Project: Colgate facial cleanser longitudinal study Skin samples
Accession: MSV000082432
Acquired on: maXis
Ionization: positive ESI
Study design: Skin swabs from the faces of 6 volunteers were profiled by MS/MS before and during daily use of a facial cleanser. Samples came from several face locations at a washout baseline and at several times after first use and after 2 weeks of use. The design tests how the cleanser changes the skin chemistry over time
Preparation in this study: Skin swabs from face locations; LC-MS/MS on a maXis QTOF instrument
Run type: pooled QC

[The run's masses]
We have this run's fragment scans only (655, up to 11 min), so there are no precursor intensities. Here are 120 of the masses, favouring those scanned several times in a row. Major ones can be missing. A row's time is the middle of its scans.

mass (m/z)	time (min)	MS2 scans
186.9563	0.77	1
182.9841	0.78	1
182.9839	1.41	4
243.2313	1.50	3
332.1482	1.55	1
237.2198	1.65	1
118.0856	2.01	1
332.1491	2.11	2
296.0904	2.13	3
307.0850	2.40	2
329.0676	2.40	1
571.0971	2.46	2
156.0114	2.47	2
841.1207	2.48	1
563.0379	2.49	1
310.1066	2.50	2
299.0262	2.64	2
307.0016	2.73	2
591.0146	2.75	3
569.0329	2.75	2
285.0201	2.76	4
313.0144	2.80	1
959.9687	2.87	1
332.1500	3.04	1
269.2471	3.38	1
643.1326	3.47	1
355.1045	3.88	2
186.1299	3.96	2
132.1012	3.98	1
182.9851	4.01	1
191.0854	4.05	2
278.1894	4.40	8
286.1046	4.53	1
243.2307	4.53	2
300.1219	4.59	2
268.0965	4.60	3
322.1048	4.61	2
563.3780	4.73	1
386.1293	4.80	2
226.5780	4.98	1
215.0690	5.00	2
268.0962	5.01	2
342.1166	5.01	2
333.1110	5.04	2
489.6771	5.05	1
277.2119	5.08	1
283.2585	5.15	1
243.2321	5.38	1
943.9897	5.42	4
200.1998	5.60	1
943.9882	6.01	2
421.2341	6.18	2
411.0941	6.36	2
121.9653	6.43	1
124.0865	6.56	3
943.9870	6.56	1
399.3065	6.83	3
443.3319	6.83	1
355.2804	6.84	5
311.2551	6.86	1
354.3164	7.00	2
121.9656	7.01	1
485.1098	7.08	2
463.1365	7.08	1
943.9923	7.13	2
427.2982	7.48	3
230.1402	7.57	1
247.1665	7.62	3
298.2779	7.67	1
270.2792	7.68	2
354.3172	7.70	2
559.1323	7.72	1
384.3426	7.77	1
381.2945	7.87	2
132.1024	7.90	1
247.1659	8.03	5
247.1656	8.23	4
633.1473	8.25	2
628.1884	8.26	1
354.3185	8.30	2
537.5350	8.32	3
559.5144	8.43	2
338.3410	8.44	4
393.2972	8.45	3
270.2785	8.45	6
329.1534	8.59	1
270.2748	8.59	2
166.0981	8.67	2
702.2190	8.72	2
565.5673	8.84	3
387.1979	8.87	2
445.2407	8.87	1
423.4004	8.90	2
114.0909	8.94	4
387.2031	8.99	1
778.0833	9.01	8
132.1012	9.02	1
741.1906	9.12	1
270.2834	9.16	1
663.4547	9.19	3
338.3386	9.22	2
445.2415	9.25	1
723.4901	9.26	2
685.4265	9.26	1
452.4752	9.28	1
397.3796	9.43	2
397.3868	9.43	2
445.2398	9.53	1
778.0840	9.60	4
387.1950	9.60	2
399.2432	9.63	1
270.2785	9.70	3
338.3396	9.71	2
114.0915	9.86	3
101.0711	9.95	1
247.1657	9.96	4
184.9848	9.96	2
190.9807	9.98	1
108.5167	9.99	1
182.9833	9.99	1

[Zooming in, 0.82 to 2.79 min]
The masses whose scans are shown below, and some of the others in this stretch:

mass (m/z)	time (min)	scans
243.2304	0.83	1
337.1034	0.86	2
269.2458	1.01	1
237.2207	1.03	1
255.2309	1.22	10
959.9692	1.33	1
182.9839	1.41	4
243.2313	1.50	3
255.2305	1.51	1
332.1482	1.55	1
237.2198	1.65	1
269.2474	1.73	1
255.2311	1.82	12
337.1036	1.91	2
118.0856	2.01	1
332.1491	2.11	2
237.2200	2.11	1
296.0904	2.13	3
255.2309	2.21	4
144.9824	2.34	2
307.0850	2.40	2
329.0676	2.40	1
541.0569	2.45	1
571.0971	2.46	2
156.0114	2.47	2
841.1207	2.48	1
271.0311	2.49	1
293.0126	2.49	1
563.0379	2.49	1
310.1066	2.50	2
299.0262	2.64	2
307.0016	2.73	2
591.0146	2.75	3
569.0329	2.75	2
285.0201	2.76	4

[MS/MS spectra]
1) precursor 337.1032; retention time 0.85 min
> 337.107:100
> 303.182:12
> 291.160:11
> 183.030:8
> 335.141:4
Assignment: Best ion formula, uncertain: C18H18NaO5+. Another ion of the same compound would help confirm this.

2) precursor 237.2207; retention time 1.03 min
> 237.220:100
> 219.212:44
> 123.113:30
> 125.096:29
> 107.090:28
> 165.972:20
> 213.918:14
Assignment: Ion formula C16H29O+; adduct and structure open.

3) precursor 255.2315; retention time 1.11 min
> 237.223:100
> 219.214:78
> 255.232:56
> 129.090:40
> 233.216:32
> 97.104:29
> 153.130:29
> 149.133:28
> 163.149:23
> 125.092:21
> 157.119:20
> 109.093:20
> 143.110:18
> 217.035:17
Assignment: Ion formula C16H31O2+; adduct and structure open.

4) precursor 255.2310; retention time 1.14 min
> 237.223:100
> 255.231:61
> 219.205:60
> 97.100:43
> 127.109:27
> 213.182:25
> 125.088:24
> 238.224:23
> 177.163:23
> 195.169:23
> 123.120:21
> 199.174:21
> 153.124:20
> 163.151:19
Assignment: Likely formula C16H30O2 ([M+H]+, ion C16H31O2+). Some main peaks are unassigned, so the spectrum may be mixed.

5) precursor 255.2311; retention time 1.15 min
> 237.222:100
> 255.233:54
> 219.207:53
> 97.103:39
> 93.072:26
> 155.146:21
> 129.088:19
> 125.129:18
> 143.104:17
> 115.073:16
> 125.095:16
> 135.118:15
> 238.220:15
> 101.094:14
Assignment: Likely formula C16H30O2 ([M+H]+, ion C16H31O2+).

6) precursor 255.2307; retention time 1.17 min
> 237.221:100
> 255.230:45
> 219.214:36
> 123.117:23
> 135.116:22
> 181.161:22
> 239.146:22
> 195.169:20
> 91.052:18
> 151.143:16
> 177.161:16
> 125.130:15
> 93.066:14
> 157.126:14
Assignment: Likely formula C16H30O2 ([M+H]+, ion C16H31O2+).

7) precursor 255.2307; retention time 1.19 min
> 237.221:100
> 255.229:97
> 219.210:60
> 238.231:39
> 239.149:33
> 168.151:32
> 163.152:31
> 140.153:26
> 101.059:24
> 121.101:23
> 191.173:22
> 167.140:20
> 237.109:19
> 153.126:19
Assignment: Mass differences fit H2O to 237.221, 2 H2O to 219.210. Formula: undetermined. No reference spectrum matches.

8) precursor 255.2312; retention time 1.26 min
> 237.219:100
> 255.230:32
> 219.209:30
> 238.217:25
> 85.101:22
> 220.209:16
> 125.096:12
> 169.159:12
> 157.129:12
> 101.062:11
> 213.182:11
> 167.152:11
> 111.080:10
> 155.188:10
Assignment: Likely formula C16H30O2 ([M+H]+, ion C16H31O2+). Estimated probability 0.84.
Fragment ions:
  85.101 C6H13+
  111.080 C7H11O+
  125.096 C8H13O+
  169.159 C11H21O+
  219.209 C16H27+
  237.219 C16H29O+
  255.230 precursor

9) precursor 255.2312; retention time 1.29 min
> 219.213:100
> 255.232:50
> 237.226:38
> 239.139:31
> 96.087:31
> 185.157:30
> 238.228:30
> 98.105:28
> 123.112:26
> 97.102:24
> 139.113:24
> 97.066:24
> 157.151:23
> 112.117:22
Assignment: Likely formula C16H30O2 ([M+H]+, ion C16H31O2+). Some main peaks are unassigned, so the spectrum may be mixed.

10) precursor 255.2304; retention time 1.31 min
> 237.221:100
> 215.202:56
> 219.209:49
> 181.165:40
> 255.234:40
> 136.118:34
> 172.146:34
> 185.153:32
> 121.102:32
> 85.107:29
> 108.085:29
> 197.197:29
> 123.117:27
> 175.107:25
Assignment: Likely formula C16H30O2 ([M+H]+, ion C16H31O2+). Estimated probability 0.75.
Fragment ions:
  121.102 C9H13+
  123.117 C9H15+
  185.153 C11H21O2+
  215.202 C13H27O2+
  219.209 C16H27+
  237.221 C16H29O+
  255.234 precursor

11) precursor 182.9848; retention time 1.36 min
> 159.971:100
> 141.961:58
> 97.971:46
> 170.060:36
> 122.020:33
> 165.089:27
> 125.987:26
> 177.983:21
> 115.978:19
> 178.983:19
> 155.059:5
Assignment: Reads as inorganic or metal-containing ion. Estimated probability 0.80.

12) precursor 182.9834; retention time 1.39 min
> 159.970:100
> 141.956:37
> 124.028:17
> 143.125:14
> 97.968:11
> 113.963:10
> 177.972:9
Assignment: Reads as inorganic or metal-containing ion. Estimated probability 0.80.

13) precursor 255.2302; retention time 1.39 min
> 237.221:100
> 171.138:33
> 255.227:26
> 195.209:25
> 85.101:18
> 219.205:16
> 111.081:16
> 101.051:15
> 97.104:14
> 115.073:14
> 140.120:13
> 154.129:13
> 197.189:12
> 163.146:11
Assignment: Likely formula C16H30O2 ([M+H]+, ion C16H31O2+). Estimated probability 0.83.
Candidates for C16H30O2 [M+H]+, with the chance of each:
  6-(8-methyldecyl)oxan-2-one, CCC(C)CCCCCCCC1CCCC(=O)O1: 14%
  4-(11-methyldodecyl)oxetan-2-one, CC(C)CCCCCCCCCCC1CC(=O)O1: 12%
  none of these: 74%
Fragment ions:
  85.101 C6H13+
  111.081 C7H11O+
  171.138 C10H19O2+
  195.209 C14H27+
  197.189 C13H25O+
  237.221 C16H29O+

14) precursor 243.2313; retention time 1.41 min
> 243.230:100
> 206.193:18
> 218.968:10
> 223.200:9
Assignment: Best ion formula, uncertain: C15H31O2+.

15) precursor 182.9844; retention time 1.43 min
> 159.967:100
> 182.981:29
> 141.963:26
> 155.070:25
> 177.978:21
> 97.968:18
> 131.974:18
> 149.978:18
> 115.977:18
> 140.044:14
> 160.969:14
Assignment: Reads as inorganic or metal-containing ion. Estimated probability 0.80.

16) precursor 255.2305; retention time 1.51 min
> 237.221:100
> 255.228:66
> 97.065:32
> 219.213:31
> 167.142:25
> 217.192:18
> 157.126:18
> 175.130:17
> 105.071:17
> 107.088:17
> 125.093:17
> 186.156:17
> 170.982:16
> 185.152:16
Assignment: Mass differences fit H2O to 237.221. Formula: undetermined. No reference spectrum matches.

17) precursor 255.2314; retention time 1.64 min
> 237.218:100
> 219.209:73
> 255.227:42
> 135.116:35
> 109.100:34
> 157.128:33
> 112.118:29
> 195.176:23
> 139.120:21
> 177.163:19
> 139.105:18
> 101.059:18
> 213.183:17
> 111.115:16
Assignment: Likely formula C16H30O2 ([M+H]+, ion C16H31O2+).

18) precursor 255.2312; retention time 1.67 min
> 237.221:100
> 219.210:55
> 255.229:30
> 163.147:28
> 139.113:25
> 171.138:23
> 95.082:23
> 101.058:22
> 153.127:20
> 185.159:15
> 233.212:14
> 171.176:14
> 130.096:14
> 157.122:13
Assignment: Likely formula C16H30O2 ([M+H]+, ion C16H31O2+). Estimated probability 0.88.
Fragment ions:
  101.058 C5H9O2+
  153.127 C10H17O+
  157.122 C9H17O2+
  171.138 C10H19O2+
  219.210 C16H27+
  237.221 C16H29O+
  255.229 precursor

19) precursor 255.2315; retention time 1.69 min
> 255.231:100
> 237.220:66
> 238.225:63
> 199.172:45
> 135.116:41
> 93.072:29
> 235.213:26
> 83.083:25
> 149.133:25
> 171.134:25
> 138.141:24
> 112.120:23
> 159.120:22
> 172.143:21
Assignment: Ion formula C16H31O2+; adduct and structure open. Some main peaks are unassigned, so the spectrum may be mixed.

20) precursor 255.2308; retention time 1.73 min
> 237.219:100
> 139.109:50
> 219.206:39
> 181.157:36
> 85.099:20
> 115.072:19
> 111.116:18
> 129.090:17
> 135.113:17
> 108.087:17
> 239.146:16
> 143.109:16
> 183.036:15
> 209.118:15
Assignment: Likely formula C16H30O2 ([M+H]+, ion C16H31O2+). Some main peaks are unassigned, so the spectrum may be mixed.

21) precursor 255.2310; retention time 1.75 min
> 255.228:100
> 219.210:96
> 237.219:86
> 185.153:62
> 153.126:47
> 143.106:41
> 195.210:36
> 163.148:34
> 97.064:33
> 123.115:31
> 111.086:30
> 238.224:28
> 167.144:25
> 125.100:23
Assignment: Mass differences fit 2 H2O to 219.210, C2H4O2 to 195.210. Small ions: 167.144 C11H19O+. Formula: undetermined. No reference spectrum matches.

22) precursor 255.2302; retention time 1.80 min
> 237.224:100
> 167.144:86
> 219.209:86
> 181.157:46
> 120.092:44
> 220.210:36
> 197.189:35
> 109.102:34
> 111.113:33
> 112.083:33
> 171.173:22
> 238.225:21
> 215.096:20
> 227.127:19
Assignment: Mass differences fit 2 H2O to 219.209. Small ions: 109.102 C8H13+. Formula: undetermined. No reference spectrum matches.

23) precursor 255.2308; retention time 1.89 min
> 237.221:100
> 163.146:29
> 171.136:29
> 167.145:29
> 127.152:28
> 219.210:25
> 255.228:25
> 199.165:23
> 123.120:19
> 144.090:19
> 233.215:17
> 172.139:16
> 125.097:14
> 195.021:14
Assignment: Likely formula C16H30O2 ([M+H]+, ion C16H31O2+).

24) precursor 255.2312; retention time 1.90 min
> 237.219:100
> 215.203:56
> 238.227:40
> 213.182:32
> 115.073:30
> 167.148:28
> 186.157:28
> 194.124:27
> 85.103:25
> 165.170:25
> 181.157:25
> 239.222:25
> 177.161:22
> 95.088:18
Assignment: Likely formula C16H30O2 ([M+H]+, ion C16H31O2+). Some main peaks are unassigned, so the spectrum may be mixed.

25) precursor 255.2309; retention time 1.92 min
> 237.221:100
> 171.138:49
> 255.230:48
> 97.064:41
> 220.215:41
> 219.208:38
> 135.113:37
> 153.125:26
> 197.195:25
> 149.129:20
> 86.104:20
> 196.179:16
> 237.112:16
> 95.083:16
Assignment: Likely formula C16H30O2 ([M+H]+, ion C16H31O2+). Some main peaks are unassigned, so the spectrum may be mixed.

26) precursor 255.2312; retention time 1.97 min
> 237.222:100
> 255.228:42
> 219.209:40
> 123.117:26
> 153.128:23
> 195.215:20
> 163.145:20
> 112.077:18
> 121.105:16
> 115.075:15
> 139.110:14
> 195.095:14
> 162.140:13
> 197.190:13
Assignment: Likely formula C16H30O2 ([M+H]+, ion C16H31O2+). Estimated probability 0.73.
Fragment ions:
  115.075 C6H11O2+
  123.117 C9H15+
  153.128 C10H17O+
  197.190 C13H25O+
  219.209 C16H27+
  237.222 C16H29O+

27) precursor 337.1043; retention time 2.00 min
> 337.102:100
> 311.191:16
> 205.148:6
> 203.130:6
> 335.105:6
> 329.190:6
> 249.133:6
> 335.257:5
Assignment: Best ion formula, uncertain: C18H18NaO5+. Another ion of the same compound would help confirm this.

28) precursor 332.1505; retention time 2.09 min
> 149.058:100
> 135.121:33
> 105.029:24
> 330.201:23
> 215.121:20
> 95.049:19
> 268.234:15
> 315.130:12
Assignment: Best ion formula, uncertain: C18H22NO5+. Some main peaks are unassigned, so the spectrum may be mixed.

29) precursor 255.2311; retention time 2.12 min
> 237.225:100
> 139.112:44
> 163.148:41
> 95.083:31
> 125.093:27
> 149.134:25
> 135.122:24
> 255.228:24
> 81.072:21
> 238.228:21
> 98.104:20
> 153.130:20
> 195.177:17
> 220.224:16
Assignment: Likely formula C16H30O2 ([M+H]+, ion C16H31O2+). Some main peaks are unassigned, so the spectrum may be mixed.

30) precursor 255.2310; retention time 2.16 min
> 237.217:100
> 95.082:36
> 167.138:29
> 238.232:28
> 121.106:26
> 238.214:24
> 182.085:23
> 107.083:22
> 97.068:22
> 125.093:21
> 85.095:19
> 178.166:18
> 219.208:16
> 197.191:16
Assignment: Best ion formula, uncertain: C16H31O2+. Some main peaks are unassigned, so the spectrum may be mixed.

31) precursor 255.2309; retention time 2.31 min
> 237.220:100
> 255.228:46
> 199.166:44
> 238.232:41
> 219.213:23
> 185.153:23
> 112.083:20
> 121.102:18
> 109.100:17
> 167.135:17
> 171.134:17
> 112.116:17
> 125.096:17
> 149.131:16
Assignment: Likely formula C16H30O2 ([M+H]+, ion C16H31O2+).

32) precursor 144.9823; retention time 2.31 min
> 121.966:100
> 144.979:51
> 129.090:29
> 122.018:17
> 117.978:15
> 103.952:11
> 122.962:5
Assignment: Reads as inorganic or metal-containing ion. Estimated probability 0.80.

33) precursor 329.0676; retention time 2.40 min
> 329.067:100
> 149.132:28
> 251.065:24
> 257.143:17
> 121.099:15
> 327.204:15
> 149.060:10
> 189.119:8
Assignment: Ion formula C13H14N4NaO3S+; adduct and structure open. Another ion of the same compound would help confirm this.

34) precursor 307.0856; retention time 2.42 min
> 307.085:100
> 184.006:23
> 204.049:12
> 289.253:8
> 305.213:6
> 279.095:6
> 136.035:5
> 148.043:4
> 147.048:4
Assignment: Likely formula C13H14N4O3S ([M+H]+, ion C13H15N4O3S+). This scan alone may not settle the call. Estimated probability 0.83.
Candidates for C13H14N4O3S [M+H]+, with the chance of each:
  C=Nc1ccc(S(=O)(=O)Nc2nc(C)cc(C)n2)cc1O (in silico): 7%
  Cc1cc(C)nc(NS(=O)(=O)c2ccc(NC=O)cc2)n1: 6%
  formylsulfamethin, Cc1cc(NS(=O)(=O)c2ccc(NC=O)cc2)nc(C)n1: 3%
  none of these: 84%
Fragment ions:
  147.048 C6H11O2S+
  148.043 C5H10NO2S+
  184.006 C7H6NO3S+
  204.049 C11H10NOS+
  307.085 precursor

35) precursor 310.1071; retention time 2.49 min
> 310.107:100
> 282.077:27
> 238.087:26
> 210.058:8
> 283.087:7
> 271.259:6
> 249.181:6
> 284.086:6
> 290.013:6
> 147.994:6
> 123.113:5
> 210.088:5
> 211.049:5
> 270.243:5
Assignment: Best ion formula, uncertain: C18H16NO4+.

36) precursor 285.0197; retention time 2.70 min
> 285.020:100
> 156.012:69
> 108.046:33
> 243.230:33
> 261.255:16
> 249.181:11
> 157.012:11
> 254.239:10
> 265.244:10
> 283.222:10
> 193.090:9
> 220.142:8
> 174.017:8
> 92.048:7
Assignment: Tentatively Sulfaclozine, Nc1ccc(S(=O)(=O)Nc2cncc(Cl)n2)cc1 (C10H9ClN4O2S, [M+H]+).

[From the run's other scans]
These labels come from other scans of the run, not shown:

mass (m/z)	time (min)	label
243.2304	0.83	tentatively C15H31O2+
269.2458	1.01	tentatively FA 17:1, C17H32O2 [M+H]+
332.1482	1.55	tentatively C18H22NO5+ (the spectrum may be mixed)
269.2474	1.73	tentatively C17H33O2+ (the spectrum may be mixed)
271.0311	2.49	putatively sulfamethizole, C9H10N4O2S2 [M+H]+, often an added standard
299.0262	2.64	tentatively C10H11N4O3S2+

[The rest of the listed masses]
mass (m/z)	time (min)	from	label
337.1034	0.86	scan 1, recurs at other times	tentatively C18H18NaO5+ (perhaps background, or a peak's tail)
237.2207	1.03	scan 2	probably C16H29O+
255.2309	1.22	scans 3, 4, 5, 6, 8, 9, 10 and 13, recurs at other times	probably C16H30O2 [M+H]+ (the spectrum may be mixed) (perhaps background, or a peak's tail)
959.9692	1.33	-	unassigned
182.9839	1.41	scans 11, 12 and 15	probably an inorganic or metal-containing ion
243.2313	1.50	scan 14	tentatively C15H31O2+
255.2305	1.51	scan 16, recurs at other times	unassigned (perhaps background, or a peak's tail)
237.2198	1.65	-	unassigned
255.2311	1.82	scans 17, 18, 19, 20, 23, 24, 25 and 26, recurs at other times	probably C16H30O2 [M+H]+ (perhaps background, or a peak's tail)
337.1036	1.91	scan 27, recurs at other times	tentatively C18H18NaO5+ (perhaps background, or a peak's tail)
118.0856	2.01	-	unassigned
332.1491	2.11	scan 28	tentatively C18H22NO5+ (the spectrum may be mixed)
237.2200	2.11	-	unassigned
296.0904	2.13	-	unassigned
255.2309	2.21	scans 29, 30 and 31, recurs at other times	probably C16H30O2 [M+H]+ (the spectrum may be mixed) (perhaps background, or a peak's tail)
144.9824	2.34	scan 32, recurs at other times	probably an inorganic or metal-containing ion (perhaps background, or a peak's tail)
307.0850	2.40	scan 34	probably C13H14N4O3S [M+H]+
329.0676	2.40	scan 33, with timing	probably [M+Na]+ of the molecule that gives 307.0850 (C13H14N4O3S)
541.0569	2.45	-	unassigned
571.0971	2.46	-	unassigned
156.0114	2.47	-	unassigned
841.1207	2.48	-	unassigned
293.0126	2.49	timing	probably [M+Na]+ of the molecule that gives 271.0311 (putatively sulfamethizole), often an added standard
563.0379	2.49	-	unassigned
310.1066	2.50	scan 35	tentatively C18H16NO4+
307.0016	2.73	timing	probably [M+Na]+ of the molecule that gives 285.0201 (tentatively Sulfaclozine), often an added standard
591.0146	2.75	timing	probably [2M+Na]+ of the molecule that gives 285.0201 (tentatively Sulfaclozine), often an added standard
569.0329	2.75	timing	probably [2M+H]+ of the molecule that gives 285.0201 (tentatively Sulfaclozine), often an added standard
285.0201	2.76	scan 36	tentatively Sulfaclozine, C10H9ClN4O2S [M+H]+, often an added standard

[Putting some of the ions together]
- At 2.40 min, 2 masses probably come from one molecule, C13H14N4O3S: 307.0850 [M+H]+ and 329.0676 [M+Na]+.
- At 2.49 min, 2 masses probably come from one molecule, putatively sulfamethizole (C9H10N4O2S2), often an added standard: 271.0311 [M+H]+ and 293.0126 [M+Na]+.
- At 2.76 min, 4 masses probably come from one molecule, tentatively Sulfaclozine (C10H9ClN4O2S), often an added standard: 285.0201 [M+H]+, 307.0016 [M+Na]+, 569.0329 [2M+H]+ and 591.0146 [2M+Na]+.